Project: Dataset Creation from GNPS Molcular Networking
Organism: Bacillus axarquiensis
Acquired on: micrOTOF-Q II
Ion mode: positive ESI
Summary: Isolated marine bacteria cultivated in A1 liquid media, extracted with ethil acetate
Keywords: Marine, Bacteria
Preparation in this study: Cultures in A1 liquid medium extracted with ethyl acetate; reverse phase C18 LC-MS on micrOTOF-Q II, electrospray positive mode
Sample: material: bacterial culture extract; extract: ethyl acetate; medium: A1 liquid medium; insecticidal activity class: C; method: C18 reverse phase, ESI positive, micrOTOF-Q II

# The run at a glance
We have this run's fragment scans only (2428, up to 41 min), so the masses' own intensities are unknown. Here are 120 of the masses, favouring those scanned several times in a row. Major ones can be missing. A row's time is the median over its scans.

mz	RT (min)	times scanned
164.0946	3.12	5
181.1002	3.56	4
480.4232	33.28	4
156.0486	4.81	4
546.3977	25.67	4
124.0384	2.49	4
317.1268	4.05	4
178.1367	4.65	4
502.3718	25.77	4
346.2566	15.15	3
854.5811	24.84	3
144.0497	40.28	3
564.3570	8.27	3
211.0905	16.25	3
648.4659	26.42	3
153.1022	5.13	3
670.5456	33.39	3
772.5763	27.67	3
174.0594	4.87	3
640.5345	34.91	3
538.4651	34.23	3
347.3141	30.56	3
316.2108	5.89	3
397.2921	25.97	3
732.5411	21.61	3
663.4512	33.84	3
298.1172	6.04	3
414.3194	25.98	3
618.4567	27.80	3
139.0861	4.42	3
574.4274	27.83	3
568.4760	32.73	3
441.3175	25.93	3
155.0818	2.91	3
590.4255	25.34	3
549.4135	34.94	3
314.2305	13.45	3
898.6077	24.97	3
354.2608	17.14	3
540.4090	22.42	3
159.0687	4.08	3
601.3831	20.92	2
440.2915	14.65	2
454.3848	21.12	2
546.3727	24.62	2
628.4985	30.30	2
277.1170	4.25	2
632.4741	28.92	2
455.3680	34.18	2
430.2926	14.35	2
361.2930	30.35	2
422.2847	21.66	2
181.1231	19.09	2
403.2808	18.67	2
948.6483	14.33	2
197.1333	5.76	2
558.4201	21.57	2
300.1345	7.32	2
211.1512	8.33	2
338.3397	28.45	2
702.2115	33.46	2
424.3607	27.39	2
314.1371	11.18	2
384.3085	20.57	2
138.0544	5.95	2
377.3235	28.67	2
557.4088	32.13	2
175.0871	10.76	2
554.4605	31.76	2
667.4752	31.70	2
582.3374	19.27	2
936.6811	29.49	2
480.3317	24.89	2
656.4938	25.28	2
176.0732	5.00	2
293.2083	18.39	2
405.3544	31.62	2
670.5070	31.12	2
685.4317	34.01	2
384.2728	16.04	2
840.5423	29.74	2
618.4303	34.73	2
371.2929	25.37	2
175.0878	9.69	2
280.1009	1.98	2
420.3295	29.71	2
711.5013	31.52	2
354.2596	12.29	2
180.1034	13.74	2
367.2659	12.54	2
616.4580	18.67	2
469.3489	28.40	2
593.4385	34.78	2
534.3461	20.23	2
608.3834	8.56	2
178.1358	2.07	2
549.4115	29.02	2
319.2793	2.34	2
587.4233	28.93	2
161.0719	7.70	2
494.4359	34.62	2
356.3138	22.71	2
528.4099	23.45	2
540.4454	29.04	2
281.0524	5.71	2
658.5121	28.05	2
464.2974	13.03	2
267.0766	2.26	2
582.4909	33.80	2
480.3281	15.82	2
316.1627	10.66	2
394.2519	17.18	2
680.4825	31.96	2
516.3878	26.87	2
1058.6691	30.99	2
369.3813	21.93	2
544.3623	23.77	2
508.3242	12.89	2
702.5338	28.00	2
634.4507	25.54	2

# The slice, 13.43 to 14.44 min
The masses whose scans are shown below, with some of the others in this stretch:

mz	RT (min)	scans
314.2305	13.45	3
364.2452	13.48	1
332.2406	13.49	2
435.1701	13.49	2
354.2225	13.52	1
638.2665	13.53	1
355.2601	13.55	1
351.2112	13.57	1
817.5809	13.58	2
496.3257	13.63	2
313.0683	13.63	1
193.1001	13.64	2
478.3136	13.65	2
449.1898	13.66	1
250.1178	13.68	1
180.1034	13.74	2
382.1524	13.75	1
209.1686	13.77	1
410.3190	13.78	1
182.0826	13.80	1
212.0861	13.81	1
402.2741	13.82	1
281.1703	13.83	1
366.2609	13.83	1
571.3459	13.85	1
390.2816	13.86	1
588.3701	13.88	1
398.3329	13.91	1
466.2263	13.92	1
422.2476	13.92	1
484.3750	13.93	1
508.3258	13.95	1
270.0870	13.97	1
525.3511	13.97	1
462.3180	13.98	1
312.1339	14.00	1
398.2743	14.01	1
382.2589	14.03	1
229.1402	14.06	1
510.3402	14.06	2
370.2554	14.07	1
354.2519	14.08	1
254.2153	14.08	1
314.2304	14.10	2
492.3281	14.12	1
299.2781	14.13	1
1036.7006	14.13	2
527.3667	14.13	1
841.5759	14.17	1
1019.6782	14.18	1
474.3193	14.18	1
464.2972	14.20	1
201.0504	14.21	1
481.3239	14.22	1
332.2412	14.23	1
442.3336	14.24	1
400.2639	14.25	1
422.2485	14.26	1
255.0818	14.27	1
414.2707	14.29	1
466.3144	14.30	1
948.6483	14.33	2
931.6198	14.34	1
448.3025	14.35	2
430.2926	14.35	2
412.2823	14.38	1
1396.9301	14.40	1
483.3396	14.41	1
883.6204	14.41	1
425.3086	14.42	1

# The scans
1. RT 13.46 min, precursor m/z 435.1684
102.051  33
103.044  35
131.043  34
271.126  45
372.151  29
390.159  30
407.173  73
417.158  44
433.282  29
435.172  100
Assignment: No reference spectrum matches. Formula candidates: C20H27N4O5S+, score 0.12. Neutral losses: H2O to 417.158, CO to 407.173.

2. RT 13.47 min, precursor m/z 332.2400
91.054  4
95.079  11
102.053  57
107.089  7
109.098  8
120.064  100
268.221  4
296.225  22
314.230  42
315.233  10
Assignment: Best ion formula, uncertain: C17H34NO5+. Another ion of the same compound would help confirm this. Estimated probability 0.69.
Peaks:
  102.053 = C4H8NO2+
  120.064 = C4H10NO3+
  314.230 = C17H32NO4+ loss of H2O

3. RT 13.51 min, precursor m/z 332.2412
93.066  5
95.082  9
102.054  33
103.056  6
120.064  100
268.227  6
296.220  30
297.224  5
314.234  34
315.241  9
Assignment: Level 3: related to the [M+H]+ ion of Thr-C13:0, CCCCCCCCCCCCC(=O)NC(C(=O)O)C(C)O, with +O (+15.9949 Da). (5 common, 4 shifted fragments) Likely C17H33NO5, observed as [M+H]+. The link is tentative.
Peaks:
  102.054 = C4H8NO2+
  120.064 = C4H10NO3+
  268.227 = C16H30NO2+ loss of CH2O2 + H2O
  314.234 = C17H32NO4+ loss of H2O

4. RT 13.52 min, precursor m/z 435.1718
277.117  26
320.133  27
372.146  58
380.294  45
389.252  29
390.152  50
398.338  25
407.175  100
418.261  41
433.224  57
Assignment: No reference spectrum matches. No formula scored well. Neutral losses: CO to 407.175, CH3NO to 390.152.

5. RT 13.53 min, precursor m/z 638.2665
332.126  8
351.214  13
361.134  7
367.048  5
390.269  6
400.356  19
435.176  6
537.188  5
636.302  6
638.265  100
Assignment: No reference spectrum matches. Formula candidates: C29H46NNaO11P+, score 0.24.

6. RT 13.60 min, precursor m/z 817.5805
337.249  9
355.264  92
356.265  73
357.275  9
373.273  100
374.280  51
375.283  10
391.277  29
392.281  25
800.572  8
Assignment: The ion is C48H81O10+. Estimated probability 1.00.
Peaks:
  337.249 = C24H33O+
  355.264 = C24H35O2+
  357.275 = C24H37O2+
  373.273 = C24H37O3+

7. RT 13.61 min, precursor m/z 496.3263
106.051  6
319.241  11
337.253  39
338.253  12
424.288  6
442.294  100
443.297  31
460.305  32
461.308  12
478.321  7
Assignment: C27H46NO7+; most likely C27H45NO7 as [M+H]+. No structure assigned. Estimated probability 0.97.
Peaks:
  106.051 = C3H8NO3+
  319.241 = C24H31+
  338.253 = C16H36NO6+
  424.288 = C27H38NO3+
  442.294 = C27H40NO4+ loss of 3 H2O
  460.305 = C27H42NO5+ loss of 2 H2O

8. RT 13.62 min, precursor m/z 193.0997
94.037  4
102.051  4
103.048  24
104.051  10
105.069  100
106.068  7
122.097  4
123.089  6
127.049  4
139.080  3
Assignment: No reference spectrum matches. Formula candidates: C15H13+, score 0.14.

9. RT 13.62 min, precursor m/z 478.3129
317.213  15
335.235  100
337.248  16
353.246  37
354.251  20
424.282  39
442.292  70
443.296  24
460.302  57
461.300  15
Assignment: Appears at about the same time as scan 7, and the two masses fit one molecule, C27H45NO7, as [M+H]+ there and [M+H-H2O]+ here. That would make the ion C27H44NO6+.
Peaks:
  335.235 = C24H31O+
  337.248 = C24H33O+
  353.246 = C24H33O2+
  424.282 = C27H38NO3+ loss of 3 H2O
  442.292 = C27H40NO4+ loss of 2 H2O
  460.302 = C27H42NO5+ loss of H2O

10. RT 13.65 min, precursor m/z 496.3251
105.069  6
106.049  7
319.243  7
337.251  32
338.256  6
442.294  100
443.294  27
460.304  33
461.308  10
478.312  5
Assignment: C27H46NO7+; most likely C27H45NO7 as [M+H]+. No structure assigned. Estimated probability 0.98.
Peaks:
  105.069 = C8H9+
  106.049 = C3H8NO3+
  337.251 = C24H33O+
  442.294 = C27H40NO4+ loss of 3 H2O
  460.304 = C27H42NO5+ loss of 2 H2O
  478.312 = C27H44NO6+ loss of H2O

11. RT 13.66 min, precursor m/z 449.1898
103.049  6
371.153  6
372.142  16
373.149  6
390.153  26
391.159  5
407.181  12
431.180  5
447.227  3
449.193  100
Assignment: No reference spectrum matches. Formula candidates: C22H29N2O8+, score 0.25. Neutral losses: H2O to 431.180, C2H2O to 407.181.

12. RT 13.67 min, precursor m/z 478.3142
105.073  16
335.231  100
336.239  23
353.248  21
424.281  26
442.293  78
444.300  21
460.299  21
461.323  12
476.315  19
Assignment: Appears at about the same time as scan 7, and together they fit one molecule, C27H45NO7, as [M+H]+ there and [M+H-H2O]+ here. That would make the ion C27H44NO6+.
Peaks:
  336.239 = C16H34NO6+
  353.248 = C24H33O2+
  424.281 = C27H38NO3+ loss of 3 H2O
  442.293 = C27H40NO4+ loss of 2 H2O
  460.299 = C27H42NO5+ loss of H2O

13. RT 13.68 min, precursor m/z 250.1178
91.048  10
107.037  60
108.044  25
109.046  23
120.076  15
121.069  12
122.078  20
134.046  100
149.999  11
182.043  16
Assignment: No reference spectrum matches. Formula candidates: C12H16N3O3+, score 0.48.

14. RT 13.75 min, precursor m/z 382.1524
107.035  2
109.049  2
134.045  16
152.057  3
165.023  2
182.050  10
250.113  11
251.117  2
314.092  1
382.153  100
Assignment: Likely CSc1nc(NCC=C(C)C)c2ncn(C3OC(CO)C(O)C3O)c2n1 (C16H23N5O4S, [M+H]+). Estimated probability 0.72.
Candidates for C16H23N5O4S [M+H]+, with the chance of each:
  0.72 CSc1nc(NCC=C(C)C)c2ncn(C3OC(CO)C(O)C3O)c2n1
  0.28 something else
Peaks:
  107.035 = C4H3N4+
  152.057 = C5H6N5O+
  250.113 = C11H16N5S+ (*n1cnc2c(NCC=C(C)C)nc(SC)nc21)
  382.153 = C16H24N5O4S+ precursor

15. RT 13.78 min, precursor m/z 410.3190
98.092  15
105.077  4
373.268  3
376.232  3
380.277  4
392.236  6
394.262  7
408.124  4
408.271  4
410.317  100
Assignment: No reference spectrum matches. No formula scored well.

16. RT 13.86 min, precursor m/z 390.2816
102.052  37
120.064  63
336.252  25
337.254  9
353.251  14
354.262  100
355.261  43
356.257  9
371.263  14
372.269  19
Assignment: C20H40NO6+; most likely C20H39NO6 as [M+H]+. No structure assigned. Estimated probability 0.95.
Candidates for C20H39NO6 [M+H]+, with the chance of each:
  0.06 CC(O)C(NC(=O)CCCCCCCC(O)CCCCCCCO)C(=O)O (in silico)
  0.04 CC(O)C(NC(=O)CCCCCCCCC(O)CCCCCCO)C(=O)O (in silico)
  0.04 CCCCCCC(O)C(O)CCCCCCCC(=O)NC(C(=O)O)C(C)O (in silico)
  0.86 something else
Peaks:
  120.064 = C4H10NO3+
  336.252 = C20H34NO3+ loss of 3 H2O
  354.262 = C20H36NO4+ loss of 2 H2O
  372.269 = C20H38NO5+ loss of H2O

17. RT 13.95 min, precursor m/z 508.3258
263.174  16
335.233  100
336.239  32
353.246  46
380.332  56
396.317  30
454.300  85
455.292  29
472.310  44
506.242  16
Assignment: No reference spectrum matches. No formula scored well.

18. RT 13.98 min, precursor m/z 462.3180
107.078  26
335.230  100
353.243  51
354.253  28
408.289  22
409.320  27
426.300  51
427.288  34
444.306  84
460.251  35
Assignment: Best ion formula, uncertain: C27H44NO5+.

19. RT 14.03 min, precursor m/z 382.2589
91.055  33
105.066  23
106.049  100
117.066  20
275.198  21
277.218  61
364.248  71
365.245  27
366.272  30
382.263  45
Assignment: Best ion formula, uncertain: C21H36NO5+. Estimated probability 0.80.
Peaks:
  91.055 = C7H7+
  106.049 = C3H8NO3+
  275.198 = C18H27O2+
  364.248 = C21H34NO4+ loss of H2O

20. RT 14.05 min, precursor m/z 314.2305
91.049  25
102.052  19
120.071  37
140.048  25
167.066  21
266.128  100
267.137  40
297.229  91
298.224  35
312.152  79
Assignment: The ion is C17H32NO4+. A better scan would help confirm this. Much of the strong signal is not assigned to this ion.

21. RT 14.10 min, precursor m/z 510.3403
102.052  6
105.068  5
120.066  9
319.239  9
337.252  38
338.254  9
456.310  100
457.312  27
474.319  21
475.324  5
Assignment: The ion is C28H48NO7+. Estimated probability 1.00. Likely class: Steroids and steroid derivatives.
Peaks:
  105.068 = C8H9+
  120.066 = C4H10NO3+
  456.310 = C28H42NO4+ loss of 3 H2O
  474.319 = C28H44NO5+ loss of 2 H2O

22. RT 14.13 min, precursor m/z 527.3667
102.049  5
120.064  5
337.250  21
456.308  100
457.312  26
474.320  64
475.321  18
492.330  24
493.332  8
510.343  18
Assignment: The ion is C28H51N2O7+. Estimated probability 0.98.
Peaks:
  120.064 = C4H10NO3+
  337.250 = C19H33N2O3+
  456.308 = C28H42NO4+
  474.320 = C28H44NO5+ loss of 2 H2O + NH3
  492.330 = C28H46NO6+ loss of H2O + NH3
  510.343 = C28H48NO7+ loss of NH3

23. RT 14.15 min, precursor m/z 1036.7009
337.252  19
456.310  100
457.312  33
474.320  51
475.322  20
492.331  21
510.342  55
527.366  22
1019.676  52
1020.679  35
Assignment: [2M+NH4]+ of C28H47NO7; probably Thr-CA, CC(O)C(NC(=O)CCC(C)C1CCC2C3C(O)CC4CC(O)CCC4(C)C3CC(O)C12C)C(=O)O or a near isomer. Another ion of the same compound would help confirm this. Estimated probability 0.84.
Peaks:
  337.252 = C24H33O+
  1019.676 = C56H95N2O14+ loss of NH3

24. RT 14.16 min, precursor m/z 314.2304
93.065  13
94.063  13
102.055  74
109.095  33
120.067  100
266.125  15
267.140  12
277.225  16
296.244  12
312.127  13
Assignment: The ion is C17H32NO4+. Estimated probability 0.95.
Peaks:
  94.063 = C6H8N+
  102.055 = C4H8NO2+
  120.067 = C4H10NO3+

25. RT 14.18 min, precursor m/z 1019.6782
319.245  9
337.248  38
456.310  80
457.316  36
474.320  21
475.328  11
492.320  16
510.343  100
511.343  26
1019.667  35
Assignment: Comes out with scan 23, and together they fit one molecule, C28H47NO7, as [2M+NH4]+ there and [2M+H]+ here. So this ion is probably C56H95N2O14+.
Peaks:
  319.245 = C17H35O5+
  474.320 = C28H44NO5+
  492.320 = C35H42NO+
  510.343 = C28H48NO7+
  1019.667 = C56H95N2O14+ precursor

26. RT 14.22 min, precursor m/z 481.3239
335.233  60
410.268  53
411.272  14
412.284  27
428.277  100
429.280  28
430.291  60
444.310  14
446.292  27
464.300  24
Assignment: C26H45N2O6+; most likely C26H41NO6 as [M+NH4]+. No structure assigned. Estimated probability 0.93.
Candidates for C26H41NO6 [M+NH4]+, with the chance of each:
  0.16 7-oxo-glycodeoxycholate, CC(CCC(=O)NCC(=O)O)C1CCC2C3C(=O)CC4CC(O)CCC4(C)C3CC(O)C12C
  0.84 something else
Peaks:
  410.268 = C26H36NO3+
  428.277 = C26H38NO4+ loss of 2 H2O + NH3
  446.292 = C26H40NO5+ loss of H2O + NH3
  464.300 = C26H42NO6+ loss of NH3

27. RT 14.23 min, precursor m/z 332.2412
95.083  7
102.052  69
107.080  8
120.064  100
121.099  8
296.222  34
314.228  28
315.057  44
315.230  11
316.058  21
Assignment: C17H34NO5+; most likely C17H33NO5 as [M+H]+. No structure assigned. Estimated probability 0.84. Likely class: Carboxylic acids and derivatives.
Candidates for C17H33NO5 [M+H]+, with the chance of each:
  0.11 CCCCCCCCCCC(O)CC(=O)NC(C(=O)O)C(C)O (in silico)
  0.04 2-(dodecoxycarbonylamino)-3-hydroxybutanoic acid, CCCCCCCCCCCCOC(=O)NC(C(=O)O)C(C)O
  0.85 something else
Peaks:
  120.064 = C4H10NO3+
  296.222 = C17H30NO3+ loss of 2 H2O
  314.228 = C17H32NO4+ loss of H2O

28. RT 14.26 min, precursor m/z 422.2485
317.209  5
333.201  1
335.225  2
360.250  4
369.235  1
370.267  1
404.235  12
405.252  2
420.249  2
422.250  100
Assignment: Best ion formula, uncertain: C21H37NNaO6+. Estimated probability 0.63.
Peaks:
  360.250 = C20H35NNaO3+ loss of CH2O3
  404.235 = C21H35NNaO5+ loss of H2O
  422.250 = C21H37NNaO6+ precursor

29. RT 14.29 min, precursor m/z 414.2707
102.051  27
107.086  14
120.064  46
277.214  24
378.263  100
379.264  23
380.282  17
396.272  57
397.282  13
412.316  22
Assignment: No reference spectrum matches. No formula scored well. Neutral losses: H2S to 380.282. Small ions: 120.064 C4H10NO3+, 107.086 C8H11+.

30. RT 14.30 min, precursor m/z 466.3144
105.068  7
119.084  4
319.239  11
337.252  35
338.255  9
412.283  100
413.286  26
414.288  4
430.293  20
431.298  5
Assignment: The ion is C26H44NO6+. Estimated probability 1.00.
Peaks:
  105.068 = C8H9+
  119.084 = C9H11+
  319.239 = C24H31+
  337.252 = C24H33O+
  412.283 = C26H38NO3+ loss of 3 H2O
  430.293 = C26H40NO4+ loss of 2 H2O

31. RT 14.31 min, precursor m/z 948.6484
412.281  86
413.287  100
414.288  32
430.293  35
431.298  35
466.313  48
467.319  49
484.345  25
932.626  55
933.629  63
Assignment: Tentatively glycocholic acid, CC(CCC(=O)NCC(=O)O)C1CCC2C3C(O)CC4CC(O)CCC4(C)C3CC(O)C12C (C26H43NO6, [2M+NH4]+). Another ion of the same compound would help confirm this. Estimated probability 0.53.
Peaks:
  431.298 = C23H43O7+

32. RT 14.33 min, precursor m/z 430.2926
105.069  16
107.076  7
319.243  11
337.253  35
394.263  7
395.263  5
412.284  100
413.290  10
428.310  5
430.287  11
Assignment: Comes out with scan 31, and the two masses fit one molecule, C26H43NO6, as [2M+NH4]+ there and [M+H-2H2O]+ here. That would make the ion C26H40NO4+.
Peaks:
  105.069 = C8H9+
  319.243 = C24H31+
  337.253 = C24H33O+ loss of C2H7NO3
  412.284 = C26H38NO3+ loss of H2O

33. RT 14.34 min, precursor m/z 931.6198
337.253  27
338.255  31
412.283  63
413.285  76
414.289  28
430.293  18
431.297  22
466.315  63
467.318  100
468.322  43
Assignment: Comes out with scan 31, and the two masses fit one molecule, C26H43NO6, as [2M+NH4]+ there and [2M+H]+ here. The ion is then C52H87N2O12+.
Peaks:
  337.253 = C24H33O+
  412.283 = C26H38NO3+
  430.293 = C26H40NO4+
  466.315 = C26H44NO6+

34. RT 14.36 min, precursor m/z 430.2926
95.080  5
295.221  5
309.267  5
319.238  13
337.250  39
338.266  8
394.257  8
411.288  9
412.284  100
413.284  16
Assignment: Elutes with scan 31, and together they fit one molecule, C26H43NO6, as [2M+NH4]+ there and [M+H-2H2O]+ here. So this ion is probably C26H40NO4+.
Peaks:
  319.238 = C24H31+
  337.250 = C24H33O+ loss of C2H7NO3
  338.266 = C20H36NO3+ loss of C6H4O
  412.284 = C26H38NO3+ loss of H2O

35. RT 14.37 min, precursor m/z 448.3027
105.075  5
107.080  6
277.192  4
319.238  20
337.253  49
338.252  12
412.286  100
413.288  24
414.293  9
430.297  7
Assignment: Appears at about the same time as scan 31, and the two masses fit one molecule, C26H43NO6, as [2M+NH4]+ there and [M+H-H2O]+ here. The ion is then C26H42NO5+.
Candidates for C26H43NO6 [M+H-H2O]+, with the chance of each:
  0.10 CC(CCC(=O)NCC(=O)O)C1CCC2C3CC(O)C4CC(O)CCC4(C)C3CC(O)C12C
  0.08 glycocholic acid, CC(CCC(=O)NCC(=O)O)C1CCC2C3C(O)CC4CC(O)CCC4(C)C3CC(O)C12C
  0.82 something else
Peaks:
  319.238 = C24H31+
  337.253 = C24H33O+
  412.286 = C26H38NO3+ loss of 2 H2O
  430.297 = C26H40NO4+ loss of H2O

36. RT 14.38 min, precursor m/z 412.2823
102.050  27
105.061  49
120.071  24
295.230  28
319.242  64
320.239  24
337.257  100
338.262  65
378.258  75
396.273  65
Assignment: Best ion formula, uncertain: C26H38NO3+. May be an in-source fragment.

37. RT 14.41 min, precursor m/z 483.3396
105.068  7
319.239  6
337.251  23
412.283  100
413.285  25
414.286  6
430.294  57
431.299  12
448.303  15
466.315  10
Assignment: Appears at about the same time as scan 31, and the two masses fit one molecule, C26H43NO6, as [2M+NH4]+ there and [M+NH4]+ here. The ion is then C26H47N2O6+.
Peaks:
  105.068 = C8H9+
  337.251 = C24H33O+
  412.283 = C26H38NO3+
  430.294 = C26H40NO4+ loss of 2 H2O + NH3
  448.303 = C26H42NO5+ loss of H2O + NH3
  466.315 = C26H44NO6+ loss of NH3

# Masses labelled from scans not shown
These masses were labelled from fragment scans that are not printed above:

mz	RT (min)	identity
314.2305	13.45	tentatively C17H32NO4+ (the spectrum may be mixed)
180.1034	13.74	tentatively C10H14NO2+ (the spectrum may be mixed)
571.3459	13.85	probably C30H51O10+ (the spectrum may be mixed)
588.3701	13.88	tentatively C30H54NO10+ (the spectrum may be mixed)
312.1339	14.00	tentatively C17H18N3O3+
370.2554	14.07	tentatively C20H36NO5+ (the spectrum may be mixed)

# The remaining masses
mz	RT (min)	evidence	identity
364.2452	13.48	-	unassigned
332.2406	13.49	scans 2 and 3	probably C17H33NO5 [M+H]+
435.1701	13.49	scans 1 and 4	unassigned
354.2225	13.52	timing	probably [M+Na]+ of the molecule that gives 332.2406 (C17H33NO5)
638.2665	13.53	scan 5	unassigned
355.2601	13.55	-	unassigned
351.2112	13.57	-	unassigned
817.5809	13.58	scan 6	C48H81O10+
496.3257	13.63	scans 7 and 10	probably C27H45NO7 [M+H]+
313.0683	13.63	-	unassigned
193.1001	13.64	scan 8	unassigned
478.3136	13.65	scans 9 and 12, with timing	probably [M+H-H2O]+ of the molecule that gives 496.3257 (C27H45NO7)
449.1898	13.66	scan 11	unassigned
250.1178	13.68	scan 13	unassigned
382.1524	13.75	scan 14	likely CSc1nc(NCC=C(C)C)c2ncn(C3OC(CO)C(O)C3O)c2n1, C16H23N5O4S [M+H]+
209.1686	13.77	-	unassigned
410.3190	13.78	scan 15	unassigned
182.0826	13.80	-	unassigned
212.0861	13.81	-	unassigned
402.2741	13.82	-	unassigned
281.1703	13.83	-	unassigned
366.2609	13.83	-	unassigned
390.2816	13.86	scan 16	probably C20H39NO6 [M+H]+
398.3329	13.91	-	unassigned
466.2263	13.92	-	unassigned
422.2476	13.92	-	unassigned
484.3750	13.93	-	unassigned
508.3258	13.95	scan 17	unassigned
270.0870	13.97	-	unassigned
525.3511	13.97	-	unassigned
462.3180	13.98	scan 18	tentatively C27H44NO5+
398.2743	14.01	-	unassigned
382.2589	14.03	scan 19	tentatively C21H36NO5+
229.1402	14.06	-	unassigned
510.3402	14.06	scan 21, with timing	probably [M+H]+ of the molecule that gives 1036.7006 (likely Thr-CA or an isomer)
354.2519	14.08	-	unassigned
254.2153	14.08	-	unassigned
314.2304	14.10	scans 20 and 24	probably C17H32NO4+ (the spectrum may be mixed)
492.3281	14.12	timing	probably [M+H-H2O]+ of the molecule that gives 1036.7006 (likely Thr-CA or an isomer)
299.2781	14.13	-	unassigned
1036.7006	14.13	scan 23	likely Thr-CA or an isomer, C28H47NO7 [2M+NH4]+
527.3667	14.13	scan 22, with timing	probably [M+NH4]+ of the molecule that gives 1036.7006 (likely Thr-CA or an isomer)
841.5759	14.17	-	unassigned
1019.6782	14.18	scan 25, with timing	probably [2M+H]+ of the molecule that gives 1036.7006 (likely Thr-CA or an isomer)
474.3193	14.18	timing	probably [M+H-2H2O]+ of the molecule that gives 1036.7006 (likely Thr-CA or an isomer)
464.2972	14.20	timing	probably [M+H]+ of the molecule that gives 481.3239 (C26H41NO6)
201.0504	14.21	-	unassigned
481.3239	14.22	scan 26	probably C26H41NO6 [M+NH4]+
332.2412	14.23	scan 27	probably C17H33NO5 [M+H]+
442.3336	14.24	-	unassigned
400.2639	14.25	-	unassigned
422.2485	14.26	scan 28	tentatively C21H37NNaO6+
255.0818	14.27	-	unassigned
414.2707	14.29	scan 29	unassigned
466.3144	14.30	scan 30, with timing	probably [M+H]+ of the molecule that gives 948.6483 (tentatively glycocholic acid)
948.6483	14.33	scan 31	tentatively glycocholic acid, C26H43NO6 [2M+NH4]+
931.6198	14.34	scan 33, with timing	probably [2M+H]+ of the molecule that gives 948.6483 (tentatively glycocholic acid)
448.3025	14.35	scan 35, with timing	probably [M+H-H2O]+ of the molecule that gives 948.6483 (tentatively glycocholic acid)
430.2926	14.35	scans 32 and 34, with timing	probably [M+H-2H2O]+ of the molecule that gives 948.6483 (tentatively glycocholic acid)
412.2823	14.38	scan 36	tentatively C26H38NO3+
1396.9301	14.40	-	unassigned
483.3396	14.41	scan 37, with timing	probably [M+NH4]+ of the molecule that gives 948.6483 (tentatively glycocholic acid)
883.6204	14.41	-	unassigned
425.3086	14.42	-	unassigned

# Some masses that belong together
- At 13.49 min, 2 masses probably come from one molecule, C17H33NO5: 332.2406 [M+H]+ and 354.2225 [M+Na]+.
- At 13.63 min, 2 masses probably come from one molecule, C27H45NO7: 496.3257 [M+H]+ and 478.3136 [M+H-H2O]+.
- At 14.13 min, 6 masses probably come from one molecule, likely Thr-CA or an isomer (C28H47NO7): 1036.7006 [2M+NH4]+, 510.3402 [M+H]+, 527.3667 [M+NH4]+, 492.3281 [M+H-H2O]+, 474.3193 [M+H-2H2O]+ and 1019.6782 [2M+H]+.
- At 14.22 min, 2 masses probably come from one molecule, C26H41NO6: 481.3239 [M+NH4]+ and 464.2972 [M+H]+.
- At 14.33 min, 6 masses probably come from one molecule, tentatively glycocholic acid (C26H43NO6): 948.6483 [2M+NH4]+, 466.3144 [M+H]+, 483.3396 [M+NH4]+, 448.3025 [M+H-H2O]+, 430.2926 [M+H-2H2O]+ and 931.6198 [2M+H]+.